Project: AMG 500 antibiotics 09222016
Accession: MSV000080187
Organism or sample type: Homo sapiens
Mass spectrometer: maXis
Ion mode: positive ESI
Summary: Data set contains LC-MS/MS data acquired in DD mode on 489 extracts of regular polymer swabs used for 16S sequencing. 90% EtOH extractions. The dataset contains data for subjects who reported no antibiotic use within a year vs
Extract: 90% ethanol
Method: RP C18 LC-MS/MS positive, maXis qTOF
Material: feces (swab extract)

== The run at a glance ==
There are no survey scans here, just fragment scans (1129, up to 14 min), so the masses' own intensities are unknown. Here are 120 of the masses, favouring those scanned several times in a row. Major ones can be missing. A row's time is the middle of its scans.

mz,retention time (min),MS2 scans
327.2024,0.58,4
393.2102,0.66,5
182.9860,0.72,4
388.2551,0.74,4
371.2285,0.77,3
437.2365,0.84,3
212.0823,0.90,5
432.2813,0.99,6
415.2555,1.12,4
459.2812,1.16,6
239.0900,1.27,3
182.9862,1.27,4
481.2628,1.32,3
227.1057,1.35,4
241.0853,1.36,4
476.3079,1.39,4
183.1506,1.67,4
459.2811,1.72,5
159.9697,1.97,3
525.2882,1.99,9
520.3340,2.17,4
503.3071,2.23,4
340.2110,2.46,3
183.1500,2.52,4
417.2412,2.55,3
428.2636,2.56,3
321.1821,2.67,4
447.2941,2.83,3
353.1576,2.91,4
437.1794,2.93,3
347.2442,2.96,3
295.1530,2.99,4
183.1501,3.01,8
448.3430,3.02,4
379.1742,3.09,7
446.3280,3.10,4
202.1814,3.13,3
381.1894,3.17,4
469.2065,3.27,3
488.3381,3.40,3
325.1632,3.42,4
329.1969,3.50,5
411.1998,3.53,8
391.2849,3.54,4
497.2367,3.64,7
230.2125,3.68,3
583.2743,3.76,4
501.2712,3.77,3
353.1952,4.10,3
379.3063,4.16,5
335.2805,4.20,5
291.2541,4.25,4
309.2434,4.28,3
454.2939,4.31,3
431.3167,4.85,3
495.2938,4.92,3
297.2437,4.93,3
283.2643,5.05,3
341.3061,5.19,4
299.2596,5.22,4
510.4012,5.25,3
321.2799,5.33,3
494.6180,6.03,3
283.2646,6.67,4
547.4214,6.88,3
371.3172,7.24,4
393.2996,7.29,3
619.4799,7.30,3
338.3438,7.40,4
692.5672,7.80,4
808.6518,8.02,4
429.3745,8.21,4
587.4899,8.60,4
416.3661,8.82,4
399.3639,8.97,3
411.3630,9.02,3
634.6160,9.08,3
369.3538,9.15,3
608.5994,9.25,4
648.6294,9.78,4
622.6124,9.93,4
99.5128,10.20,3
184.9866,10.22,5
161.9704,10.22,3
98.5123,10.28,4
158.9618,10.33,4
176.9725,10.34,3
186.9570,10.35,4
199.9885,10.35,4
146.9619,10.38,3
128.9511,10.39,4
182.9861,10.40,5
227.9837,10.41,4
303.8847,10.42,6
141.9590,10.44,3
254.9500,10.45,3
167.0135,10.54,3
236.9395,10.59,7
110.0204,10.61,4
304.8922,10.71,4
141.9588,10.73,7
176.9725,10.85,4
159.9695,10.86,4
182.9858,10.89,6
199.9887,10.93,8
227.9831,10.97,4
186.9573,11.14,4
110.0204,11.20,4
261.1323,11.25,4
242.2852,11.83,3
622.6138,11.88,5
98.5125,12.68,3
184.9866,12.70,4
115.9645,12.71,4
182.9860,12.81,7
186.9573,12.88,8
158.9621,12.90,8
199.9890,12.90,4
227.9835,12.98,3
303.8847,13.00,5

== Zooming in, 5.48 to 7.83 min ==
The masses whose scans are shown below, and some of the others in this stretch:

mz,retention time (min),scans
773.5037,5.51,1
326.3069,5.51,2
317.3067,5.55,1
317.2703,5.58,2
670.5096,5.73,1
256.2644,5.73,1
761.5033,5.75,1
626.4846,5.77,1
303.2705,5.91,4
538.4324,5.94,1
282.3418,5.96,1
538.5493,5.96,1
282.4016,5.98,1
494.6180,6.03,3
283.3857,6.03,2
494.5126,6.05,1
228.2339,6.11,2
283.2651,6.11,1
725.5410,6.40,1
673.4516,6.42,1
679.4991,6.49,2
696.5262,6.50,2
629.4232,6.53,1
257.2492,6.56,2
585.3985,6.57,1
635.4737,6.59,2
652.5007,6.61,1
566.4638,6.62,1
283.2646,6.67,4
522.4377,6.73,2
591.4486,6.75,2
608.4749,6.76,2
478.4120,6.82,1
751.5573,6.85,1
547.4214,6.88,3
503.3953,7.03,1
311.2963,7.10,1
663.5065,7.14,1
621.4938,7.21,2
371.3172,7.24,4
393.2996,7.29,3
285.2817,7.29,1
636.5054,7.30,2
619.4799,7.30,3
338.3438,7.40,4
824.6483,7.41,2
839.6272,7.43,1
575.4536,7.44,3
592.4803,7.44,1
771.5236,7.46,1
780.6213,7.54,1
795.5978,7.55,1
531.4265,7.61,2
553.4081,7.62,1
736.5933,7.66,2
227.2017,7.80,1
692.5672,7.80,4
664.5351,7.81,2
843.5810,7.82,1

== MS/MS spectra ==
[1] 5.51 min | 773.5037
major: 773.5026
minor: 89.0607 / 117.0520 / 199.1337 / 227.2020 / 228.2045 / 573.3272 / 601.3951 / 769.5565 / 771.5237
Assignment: Fragments with one fitting formula: 89.0607 C4H9O2+. Commonly read as 89.0607 (polyethylene glycol unit), though other structures fit. Formula: undetermined. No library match.

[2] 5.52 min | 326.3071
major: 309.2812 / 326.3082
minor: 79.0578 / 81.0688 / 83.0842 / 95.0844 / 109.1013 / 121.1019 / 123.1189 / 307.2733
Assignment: Best ion formula, uncertain: C20H40NO2+. This scan alone may not settle the call.

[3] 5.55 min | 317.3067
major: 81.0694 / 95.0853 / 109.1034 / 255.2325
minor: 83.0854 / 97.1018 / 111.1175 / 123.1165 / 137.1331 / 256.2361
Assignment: C19H41O3+; most likely C19H40O3 as [M+H]+. No structure assigned.
Peak assignments: 81.0694 C6H9+; 83.0854 C6H11+; 95.0853 C7H11+; 97.1018 C7H13+; 111.1175 C8H15+; 123.1165 C9H15+; 137.1331 C10H17+; 255.2325 C16H31O2+

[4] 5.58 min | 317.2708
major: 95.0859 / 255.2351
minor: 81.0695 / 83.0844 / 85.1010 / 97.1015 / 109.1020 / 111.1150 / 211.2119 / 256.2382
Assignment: Best ion formula, uncertain: C18H37O4+. Another ion of the same compound would help confirm this. Much of the strong signal is not assigned to this ion.

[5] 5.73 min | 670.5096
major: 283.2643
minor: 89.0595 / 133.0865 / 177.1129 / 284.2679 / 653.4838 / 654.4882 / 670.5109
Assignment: [M+NH4]+ of C34H68O11; probably CCCCCCCCCCCCCCCC(=O)OCCOCCOCCOCCOCCOCCOCCOCCOCCO or a near isomer. Class: Fatty Acyls.
Peak assignments: 89.0595 C4H9O2+; 133.0865 C6H13O3+; 283.2643 C18H35O2+; 653.4838 C34H69O11+; 670.5109 C34H72NO11+ precursor

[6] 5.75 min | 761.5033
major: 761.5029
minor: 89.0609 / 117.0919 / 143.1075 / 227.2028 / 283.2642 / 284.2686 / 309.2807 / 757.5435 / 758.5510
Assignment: Fragments with one fitting formula: 143.1075 C8H15O2+, 117.0919 C6H13O2+, 89.0609 C4H9O2+. Commonly read as 89.0609 (polyethylene glycol unit), though other structures fit. Formula: undetermined. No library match.

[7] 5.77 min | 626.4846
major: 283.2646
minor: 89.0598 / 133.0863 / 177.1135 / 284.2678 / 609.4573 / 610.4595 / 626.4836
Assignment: Tentatively CCCCCCCCCCCCCCCC(=O)OCCOCCOCCOCCOCCOCCOCCOCCO or a related isomer (C32H64O10, [M+NH4]+). Class: Fatty Acyls.
Peak assignments: 133.0863 C6H13O3+; 283.2646 C18H35O2+; 609.4573 C32H65O10+; 626.4836 C32H68NO10+ precursor

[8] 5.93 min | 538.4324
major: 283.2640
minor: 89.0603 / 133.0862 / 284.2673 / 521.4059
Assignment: [M+NH4]+ of C28H56O8; probably CCCCCCCCCCCCCCCC(=O)OCCOCCOCCOCCOCCOCCO or a near isomer. Class: Fatty Acyls.
Peak assignments: 283.2640 C18H35O2+; 521.4059 C28H57O8+

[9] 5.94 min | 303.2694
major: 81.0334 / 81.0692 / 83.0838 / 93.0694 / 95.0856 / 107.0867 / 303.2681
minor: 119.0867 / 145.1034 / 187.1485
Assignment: The ion is C21H35O+. This scan alone may not settle the call.
Peak assignments: 81.0334 C5H5O+; 81.0692 C6H9+; 93.0694 C7H9+; 95.0856 C7H11+; 107.0867 C8H11+; 119.0867 C9H11+; 187.1485 C14H19+; 303.2681 C21H35O+ precursor

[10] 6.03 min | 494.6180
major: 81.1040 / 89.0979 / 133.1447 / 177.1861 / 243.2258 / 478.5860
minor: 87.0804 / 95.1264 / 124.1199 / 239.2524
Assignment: Fragments with one fitting formula: 133.1447 C5H17N4+. Formula: undetermined. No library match.

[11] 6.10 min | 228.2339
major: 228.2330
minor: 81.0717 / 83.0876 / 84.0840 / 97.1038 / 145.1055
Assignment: Best ion formula, uncertain: C14H30NO+. This scan alone may not settle the call.

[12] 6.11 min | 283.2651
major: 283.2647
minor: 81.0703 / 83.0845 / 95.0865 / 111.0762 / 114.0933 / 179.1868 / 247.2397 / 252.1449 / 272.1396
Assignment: Best ion formula, uncertain: C18H35O2+. This scan alone may not settle the call.

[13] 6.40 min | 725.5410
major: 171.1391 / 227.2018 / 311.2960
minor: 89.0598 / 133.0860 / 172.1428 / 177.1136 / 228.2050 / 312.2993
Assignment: Tentatively CCCCCCCCCCCCCCCCCC(=O)OCCOCCOCCOCCOCCOCCOCCOCCOCCOCCO or a related isomer (C38H76O12, [M+H]+).
Peak assignments: 89.0598 C4H9O2+; 133.0860 C6H13O3+; 171.1391 C10H19O2+; 177.1136 C8H17O4+; 227.2018 C14H27O2+; 311.2960 C20H39O2+

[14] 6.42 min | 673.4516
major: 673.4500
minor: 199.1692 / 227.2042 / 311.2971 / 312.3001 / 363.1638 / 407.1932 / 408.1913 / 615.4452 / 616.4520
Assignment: [M+Na]+ of C34H66O11; probably CCCCCCCCCCCCCCCCCC(=O)OCCOCCOCCOCCOCCOCCOCCOCC(=O)O or a near isomer.
Peak assignments: 199.1692 C12H23O2+; 311.2971 C20H39O2+; 407.1932 C18H31O10+; 673.4500 C34H66NaO11+ precursor

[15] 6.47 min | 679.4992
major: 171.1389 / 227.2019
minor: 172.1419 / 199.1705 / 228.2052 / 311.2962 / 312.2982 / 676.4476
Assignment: [M+H]+ of C36H70O11; probably CCCCCCCCCCCC(=O)OCCOCCOCCOCCOCCOCCOCCOCCOC(=O)CCCCCCC or a near isomer.
Peak assignments: 171.1389 C10H19O2+; 199.1705 C12H23O2+; 227.2019 C14H27O2+; 311.2962 C20H39O2+

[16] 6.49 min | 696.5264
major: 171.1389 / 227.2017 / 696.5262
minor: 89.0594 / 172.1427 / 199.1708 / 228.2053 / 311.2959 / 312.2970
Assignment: Elutes with scan 15, and together they fit one molecule, C36H70O11, as [M+H]+ there and [M+NH4]+ here. Tentatively CCCCCCCCCCCC(=O)OCCOCCOCCOCCOCCOCCOCCOCCOC(=O)CCCCCCC or a related isomer (C36H70O11, [M+NH4]+). Class: Fatty Acyls.
Peak assignments: 171.1389 C10H19O2+; 227.2017 C14H27O2+; 311.2959 C20H39O2+; 696.5262 C36H74NO11+ precursor

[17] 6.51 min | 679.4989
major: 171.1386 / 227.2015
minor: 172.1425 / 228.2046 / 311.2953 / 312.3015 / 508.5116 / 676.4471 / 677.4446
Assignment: [M+H]+ of C36H70O11; probably CCCCCCCCCCCC(=O)OCCOCCOCCOCCOCCOCCOCCOCCOC(=O)CCCCCCC or a near isomer.
Peak assignments: 171.1386 C10H19O2+; 227.2015 C14H27O2+; 311.2953 C20H39O2+

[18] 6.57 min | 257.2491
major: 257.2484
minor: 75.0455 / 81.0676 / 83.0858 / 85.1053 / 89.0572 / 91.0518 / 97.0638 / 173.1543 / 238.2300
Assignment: Best ion formula, uncertain: C16H33O2+.

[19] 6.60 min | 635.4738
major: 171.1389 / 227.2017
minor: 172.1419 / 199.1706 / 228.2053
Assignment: Tentatively CCCCCCCCCCCC(=O)OCCOCCOCCOCCOCCOCCOCCOC(=O)CCCCCCC or a related isomer (C34H66O10, [M+H]+).
Peak assignments: 171.1389 C10H19O2+; 199.1706 C12H23O2+; 227.2017 C14H27O2+

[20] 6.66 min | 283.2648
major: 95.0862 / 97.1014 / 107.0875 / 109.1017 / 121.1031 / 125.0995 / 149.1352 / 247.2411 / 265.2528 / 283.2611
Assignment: Fragments with one fitting formula: 109.1017 C8H13+, 97.1014 C7H13+, 95.0862 C7H11+. Formula: undetermined. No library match.

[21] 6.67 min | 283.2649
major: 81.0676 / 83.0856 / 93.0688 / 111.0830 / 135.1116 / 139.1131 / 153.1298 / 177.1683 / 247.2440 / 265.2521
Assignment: The ion is C18H35O2+. Possibly formed in the source.

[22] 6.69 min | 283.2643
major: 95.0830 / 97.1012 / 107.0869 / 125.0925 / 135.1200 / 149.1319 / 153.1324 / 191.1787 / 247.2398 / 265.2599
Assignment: The ion is C18H35O2+. Much of the strong signal is not assigned to this ion.

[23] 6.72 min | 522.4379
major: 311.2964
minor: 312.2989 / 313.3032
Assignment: The ion is C28H60NO7+. Much of the strong signal is not assigned to this ion.

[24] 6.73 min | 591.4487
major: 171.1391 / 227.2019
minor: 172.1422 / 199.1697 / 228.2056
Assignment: [M+H]+ of C32H62O9; probably CCCCCCCCCCCC(=O)OCCOCCOCCOCCOCCOCCOC(=O)CCCCCCC or a near isomer.
Peak assignments: 171.1391 C10H19O2+; 199.1697 C12H23O2+; 227.2019 C14H27O2+

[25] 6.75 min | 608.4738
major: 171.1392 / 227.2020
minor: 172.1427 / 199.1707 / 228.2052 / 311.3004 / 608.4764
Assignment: Appears at about the same time as scan 24, and together they fit one molecule, C32H62O9, as [M+H]+ there and [M+NH4]+ here. Tentatively CCCCCCCCCCCC(=O)OCCOCCOCCOCCOCCOCCOC(=O)CCCCCCC or a related isomer (C32H62O9, [M+NH4]+). Class: Glycerolipids.
Peak assignments: 171.1392 C10H19O2+; 227.2020 C14H27O2+; 608.4764 C32H66NO9+ precursor

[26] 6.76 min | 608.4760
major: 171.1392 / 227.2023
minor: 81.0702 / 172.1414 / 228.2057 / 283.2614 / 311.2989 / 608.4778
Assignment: Elutes with scan 24, and the two masses fit one molecule, C32H62O9, as [M+H]+ there and [M+NH4]+ here. Tentatively CCCCCCCCCCCC(=O)OCCOCCOCCOCCOCCOCCOC(=O)CCCCCCC or a related isomer (C32H62O9, [M+NH4]+). Class: Glycerolipids.
Peak assignments: 171.1392 C10H19O2+; 227.2023 C14H27O2+; 608.4778 C32H66NO9+ precursor

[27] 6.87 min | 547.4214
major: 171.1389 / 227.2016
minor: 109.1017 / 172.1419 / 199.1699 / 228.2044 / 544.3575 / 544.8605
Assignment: Tentatively CCCCCCCCCCCC(=O)OCCOCCOCCOCCOCCOC(=O)CCCCCCC or a related isomer (C30H58O8, [M+H]+). Class: Glycerolipids.
Peak assignments: 171.1389 C10H19O2+; 199.1699 C12H23O2+; 227.2016 C14H27O2+

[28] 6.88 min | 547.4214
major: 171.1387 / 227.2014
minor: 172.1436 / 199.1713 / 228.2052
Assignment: Tentatively CCCCCCCCCCCC(=O)OCCOCCOCCOCCOCCOC(=O)CCCCCCC or a related isomer (C30H58O8, [M+H]+). Class: Glycerolipids.
Peak assignments: 171.1387 C10H19O2+; 227.2014 C14H27O2+

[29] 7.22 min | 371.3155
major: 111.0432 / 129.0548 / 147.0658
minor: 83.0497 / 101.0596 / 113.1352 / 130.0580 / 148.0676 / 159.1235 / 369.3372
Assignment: [M+H]+ of C22H42O4, probably Di(2-ethylhexyl) adipate, CCCCC(CC)COC(=O)CCCCC(=O)OCC(CC)CCCC. Class: Fatty Acyls.
Peak assignments: 83.0497 C5H7O+; 101.0596 C5H9O2+; 129.0548 C6H9O3+; 147.0658 C6H11O4+
Structure candidates for C22H42O4 [M+H]+, most likely first: Di(2-ethylhexyl) adipate, CCCCC(CC)COC(=O)CCCCC(=O)OCC(CC)CCCC (0.83); none of these (0.17)

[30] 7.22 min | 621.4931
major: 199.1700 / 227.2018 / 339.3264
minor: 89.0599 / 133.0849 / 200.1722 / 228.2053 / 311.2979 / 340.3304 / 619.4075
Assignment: C34H69O9+; most likely C34H68O9 as [M+H]+. No structure assigned.
Peak assignments: 199.1700 C12H23O2+; 227.2018 C14H27O2+; 339.3264 C22H43O2+
Structure candidates for C34H68O9 [M+H]+, most likely first: CCCCCCCCCCCCCCCCCCCC(=O)OCCOCCOCCOCCOCCOCCOCCO (in silico) (0.19); none of these (0.81)

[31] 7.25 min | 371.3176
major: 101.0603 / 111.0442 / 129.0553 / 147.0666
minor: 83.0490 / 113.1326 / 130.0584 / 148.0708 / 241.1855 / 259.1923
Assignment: [M+H]+ of C22H42O4, probably Di(2-ethylhexyl) adipate, CCCCC(CC)COC(=O)CCCCC(=O)OCC(CC)CCCC. Class: Fatty Acyls.
Peak assignments: 83.0490 C5H7O+; 101.0603 C5H9O2+; 111.0442 C6H7O2+; 129.0553 C6H9O3+
Structure candidates for C22H42O4 [M+H]+, most likely first: Di(2-ethylhexyl) adipate, CCCCC(CC)COC(=O)CCCCC(=O)OCC(CC)CCCC (0.85); none of these (0.15)

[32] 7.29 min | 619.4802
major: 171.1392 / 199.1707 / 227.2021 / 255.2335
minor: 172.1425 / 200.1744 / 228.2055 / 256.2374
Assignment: Best ion formula, uncertain: C34H67O9+. Another ion of the same compound would help confirm this.
Peak assignments: 171.1392 C10H19O2+; 199.1707 C12H23O2+; 227.2021 C14H27O2+; 255.2335 C16H31O2+

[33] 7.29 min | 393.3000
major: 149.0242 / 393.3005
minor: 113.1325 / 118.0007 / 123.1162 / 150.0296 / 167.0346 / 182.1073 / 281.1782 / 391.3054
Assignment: Appears at about the same time as scan 29, and together they fit one molecule, C22H42O4, as [M+H]+ there and [M+Na]+ here. So this ion is probably C22H42NaO4+.

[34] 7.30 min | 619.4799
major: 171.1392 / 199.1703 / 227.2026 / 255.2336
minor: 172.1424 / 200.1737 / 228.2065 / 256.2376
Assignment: Best ion formula, uncertain: C34H67O9+. Another ion of the same compound would help confirm this.
Peak assignments: 171.1392 C10H19O2+; 199.1703 C12H23O2+; 227.2026 C14H27O2+; 255.2336 C16H31O2+

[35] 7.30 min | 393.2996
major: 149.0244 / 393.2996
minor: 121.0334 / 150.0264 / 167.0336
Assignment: Comes out with scan 29, and the two masses fit one molecule, C22H42O4, as [M+H]+ there and [M+Na]+ here. That would make the ion C22H42NaO4+.

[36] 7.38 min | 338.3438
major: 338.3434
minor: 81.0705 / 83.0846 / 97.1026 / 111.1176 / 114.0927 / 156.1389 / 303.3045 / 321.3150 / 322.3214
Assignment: Likely the lipid FA 22:1 amide (C22H43NO, [M+H]+).

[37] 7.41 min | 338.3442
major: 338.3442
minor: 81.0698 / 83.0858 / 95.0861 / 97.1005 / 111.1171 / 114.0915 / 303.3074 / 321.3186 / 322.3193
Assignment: A weak lead: FA 22:1 amide, C22H43NO, [M+H]+.
Peak assignments: 81.0698 C6H9+; 83.0858 C6H11+; 95.0861 C7H11+; 97.1005 C7H13+; 111.1171 C8H15+; 114.0915 C6H12NO+; 338.3442 C22H44NO+ precursor

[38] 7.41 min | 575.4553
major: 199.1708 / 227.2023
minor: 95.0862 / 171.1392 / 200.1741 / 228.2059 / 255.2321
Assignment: [M+H]+ of C32H62O8; probably CCCCCCCCCCCC(=O)OCCOCCOCCOCCOCCOC(=O)CCCCCCCCC or a near isomer.
Peak assignments: 199.1708 C12H23O2+; 227.2023 C14H27O2+; 255.2321 C16H31O2+

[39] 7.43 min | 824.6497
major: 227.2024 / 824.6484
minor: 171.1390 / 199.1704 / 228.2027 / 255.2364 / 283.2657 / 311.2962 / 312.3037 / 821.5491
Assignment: C44H90NO12+; most likely C44H86O12 as [M+NH4]+. No structure assigned.
Peak assignments: 171.1390 C10H19O2+; 199.1704 C12H23O2+; 227.2024 C14H27O2+; 311.2962 C20H39O2+; 824.6484 C44H90NO12+ precursor
Structure candidates for C44H86O12 [M+NH4]+, most likely first: CCCCCCCCCCCCCC(=O)OCCOCCOCCOCCOCCOCCOCCOCCOCCOC(=O)CCCCCCCCCCC (in silico) (0.19); none of these (0.81)

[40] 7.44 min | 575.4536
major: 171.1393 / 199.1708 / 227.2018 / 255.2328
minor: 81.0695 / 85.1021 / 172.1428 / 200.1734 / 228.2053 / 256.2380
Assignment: Best ion formula, uncertain: C32H63O8+.
Peak assignments: 171.1393 C10H19O2+; 199.1708 C12H23O2+; 227.2018 C14H27O2+; 255.2328 C16H31O2+
Structure candidates for C32H62O8 [M+H]+, most likely first: CCCCCCCCCCCCCC(=O)OCCOCCOCCOCCOCCOC(=O)CCCCCCC (in silico) (0.16); none of these (0.84)

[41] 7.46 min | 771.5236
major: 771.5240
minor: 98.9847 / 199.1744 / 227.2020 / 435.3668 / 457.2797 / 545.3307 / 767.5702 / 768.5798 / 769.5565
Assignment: Formula: undetermined. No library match.

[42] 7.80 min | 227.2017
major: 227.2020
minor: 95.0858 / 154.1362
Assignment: Best ion formula, uncertain: C14H27O2+. This scan alone may not settle the call.
Peak assignments: 95.0858 C7H11+; 227.2020 C14H27O2+ precursor
Structure candidates for C14H26O2 [M+H]+, most likely first: 9E-Dodecenyl acetate, CCC=CCCCCCCCCOC(C)=O (0.16); 2-[2-(2-hydroxycyclohexyl)ethyl]cyclohexan-1-ol, OC1CCCCC1CCC1CCCCC1O (0.03); 4E-Dodecenyl acetate, CCCCCCCC=CCCCOC(C)=O (0.03); none of these (0.78)

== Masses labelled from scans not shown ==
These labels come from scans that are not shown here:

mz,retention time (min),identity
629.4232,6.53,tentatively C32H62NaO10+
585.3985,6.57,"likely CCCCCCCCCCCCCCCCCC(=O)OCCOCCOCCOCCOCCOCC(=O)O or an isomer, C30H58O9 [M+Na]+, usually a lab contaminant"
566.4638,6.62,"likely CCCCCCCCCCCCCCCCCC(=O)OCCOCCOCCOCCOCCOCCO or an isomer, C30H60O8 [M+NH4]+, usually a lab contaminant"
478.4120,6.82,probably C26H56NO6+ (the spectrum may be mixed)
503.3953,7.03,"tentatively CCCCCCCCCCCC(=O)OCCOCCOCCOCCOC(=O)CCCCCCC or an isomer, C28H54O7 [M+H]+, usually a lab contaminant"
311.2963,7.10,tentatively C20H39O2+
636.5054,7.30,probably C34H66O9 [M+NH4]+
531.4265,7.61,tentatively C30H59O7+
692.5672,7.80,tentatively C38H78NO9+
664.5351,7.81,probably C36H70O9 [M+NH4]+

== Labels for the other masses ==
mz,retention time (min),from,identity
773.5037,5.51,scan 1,unknown
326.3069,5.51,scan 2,tentatively C20H40NO2+
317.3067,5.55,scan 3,probably C19H40O3 [M+H]+
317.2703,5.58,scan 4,tentatively C18H37O4+ (the spectrum may be mixed)
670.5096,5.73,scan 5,"likely CCCCCCCCCCCCCCCC(=O)OCCOCCOCCOCCOCCOCCOCCOCCOCCO or an isomer, C34H68O11 [M+NH4]+, usually a lab contaminant"
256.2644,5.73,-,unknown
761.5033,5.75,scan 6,unknown
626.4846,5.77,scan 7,"tentatively CCCCCCCCCCCCCCCC(=O)OCCOCCOCCOCCOCCOCCOCCOCCO or an isomer, C32H64O10 [M+NH4]+, usually a lab contaminant"
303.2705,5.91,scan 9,probably C21H35O+
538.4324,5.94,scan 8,"likely CCCCCCCCCCCCCCCC(=O)OCCOCCOCCOCCOCCOCCO or an isomer, C28H56O8 [M+NH4]+, usually a lab contaminant"
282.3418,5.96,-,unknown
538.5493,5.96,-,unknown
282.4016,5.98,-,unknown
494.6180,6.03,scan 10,unknown
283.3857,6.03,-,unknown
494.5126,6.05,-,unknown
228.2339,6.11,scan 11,tentatively C14H30NO+
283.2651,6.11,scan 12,tentatively C18H35O2+
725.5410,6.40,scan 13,"tentatively CCCCCCCCCCCCCCCCCC(=O)OCCOCCOCCOCCOCCOCCOCCOCCOCCOCCO or an isomer, C38H76O12 [M+H]+, usually a lab contaminant"
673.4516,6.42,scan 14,"likely CCCCCCCCCCCCCCCCCC(=O)OCCOCCOCCOCCOCCOCCOCCOCC(=O)O or an isomer, C34H66O11 [M+Na]+, usually a lab contaminant"
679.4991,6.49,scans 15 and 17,"likely CCCCCCCCCCCC(=O)OCCOCCOCCOCCOCCOCCOCCOCCOC(=O)CCCCCCC or an isomer, C36H70O11 [M+H]+, usually a lab contaminant"
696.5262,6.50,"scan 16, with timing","probably [M+NH4]+ of the molecule that gives 679.4991 (C36H70O11), usually a lab contaminant"
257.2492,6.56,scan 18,tentatively C16H33O2+
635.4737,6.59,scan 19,"tentatively CCCCCCCCCCCC(=O)OCCOCCOCCOCCOCCOCCOCCOC(=O)CCCCCCC or an isomer, C34H66O10 [M+H]+, usually a lab contaminant"
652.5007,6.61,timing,"probably [M+NH4]+ of the molecule that gives 635.4737 (C34H66O10), usually a lab contaminant"
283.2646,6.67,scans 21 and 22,probably C18H35O2+
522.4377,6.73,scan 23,probably C28H60NO7+ (the spectrum may be mixed)
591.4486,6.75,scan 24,"likely CCCCCCCCCCCC(=O)OCCOCCOCCOCCOCCOCCOC(=O)CCCCCCC or an isomer, C32H62O9 [M+H]+, usually a lab contaminant"
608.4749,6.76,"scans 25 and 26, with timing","probably [M+NH4]+ of the molecule that gives 591.4486 (C32H62O9), usually a lab contaminant"
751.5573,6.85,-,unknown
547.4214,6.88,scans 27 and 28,"tentatively CCCCCCCCCCCC(=O)OCCOCCOCCOCCOCCOC(=O)CCCCCCC or an isomer, C30H58O8 [M+H]+, usually a lab contaminant"
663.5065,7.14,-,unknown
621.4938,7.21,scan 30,probably C34H68O9 [M+H]+
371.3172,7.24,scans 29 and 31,"likely Di(2-ethylhexyl) adipate, C22H42O4 [M+H]+, usually a lab contaminant"
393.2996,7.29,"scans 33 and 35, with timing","probably [M+Na]+ of the molecule that gives 371.3172 (likely Di(2-ethylhexyl) adipate), usually a lab contaminant"
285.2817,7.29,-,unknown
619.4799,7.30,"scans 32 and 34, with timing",probably [M+H]+ of the molecule that gives 636.5054 (C34H66O9)
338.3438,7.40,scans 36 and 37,"likely FA 22:1 amide, C22H43NO [M+H]+, usually a lab contaminant"
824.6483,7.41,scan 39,probably C44H86O12 [M+NH4]+
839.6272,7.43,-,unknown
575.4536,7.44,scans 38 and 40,"likely CCCCCCCCCCCC(=O)OCCOCCOCCOCCOCCOC(=O)CCCCCCCCC or an isomer, C32H62O8 [M+H]+, usually a lab contaminant"
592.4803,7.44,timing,"probably [M+NH4]+ of the molecule that gives 575.4536 (C32H62O8), usually a lab contaminant"
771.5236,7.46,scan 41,unknown
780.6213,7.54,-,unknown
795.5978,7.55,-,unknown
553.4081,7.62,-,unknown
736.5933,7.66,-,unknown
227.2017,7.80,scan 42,tentatively C14H27O2+
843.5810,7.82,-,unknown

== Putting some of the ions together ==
- At 6.49 min, 2 masses probably come from one molecule, likely CCCCCCCCCCCC(=O)OCCOCCOCCOCCOCCOCCOCCOCCOC(=O)CCCCCCC or an isomer (C36H70O11), usually a lab contaminant: 679.4991 [M+H]+ and 696.5262 [M+NH4]+.
- At 6.59 min, 2 masses probably come from one molecule, tentatively CCCCCCCCCCCC(=O)OCCOCCOCCOCCOCCOCCOCCOC(=O)CCCCCCC or an isomer (C34H66O10), usually a lab contaminant: 635.4737 [M+H]+ and 652.5007 [M+NH4]+.
- At 6.75 min, 2 masses probably come from one molecule, likely CCCCCCCCCCCC(=O)OCCOCCOCCOCCOCCOCCOC(=O)CCCCCCC or an isomer (C32H62O9), usually a lab contaminant: 591.4486 [M+H]+ and 608.4749 [M+NH4]+.
- At 7.24 min, 2 masses probably come from one molecule, likely Di(2-ethylhexyl) adipate (C22H42O4), usually a lab contaminant: 371.3172 [M+H]+ and 393.2996 [M+Na]+.
- At 7.30 min, 2 masses probably come from one molecule, C34H66O9: 636.5054 [M+NH4]+ and 619.4799 [M+H]+.
- At 7.44 min, 2 masses probably come from one molecule, likely CCCCCCCCCCCC(=O)OCCOCCOCCOCCOCCOC(=O)CCCCCCCCC or an isomer (C32H62O8), usually a lab contaminant: 575.4536 [M+H]+ and 592.4803 [M+NH4]+.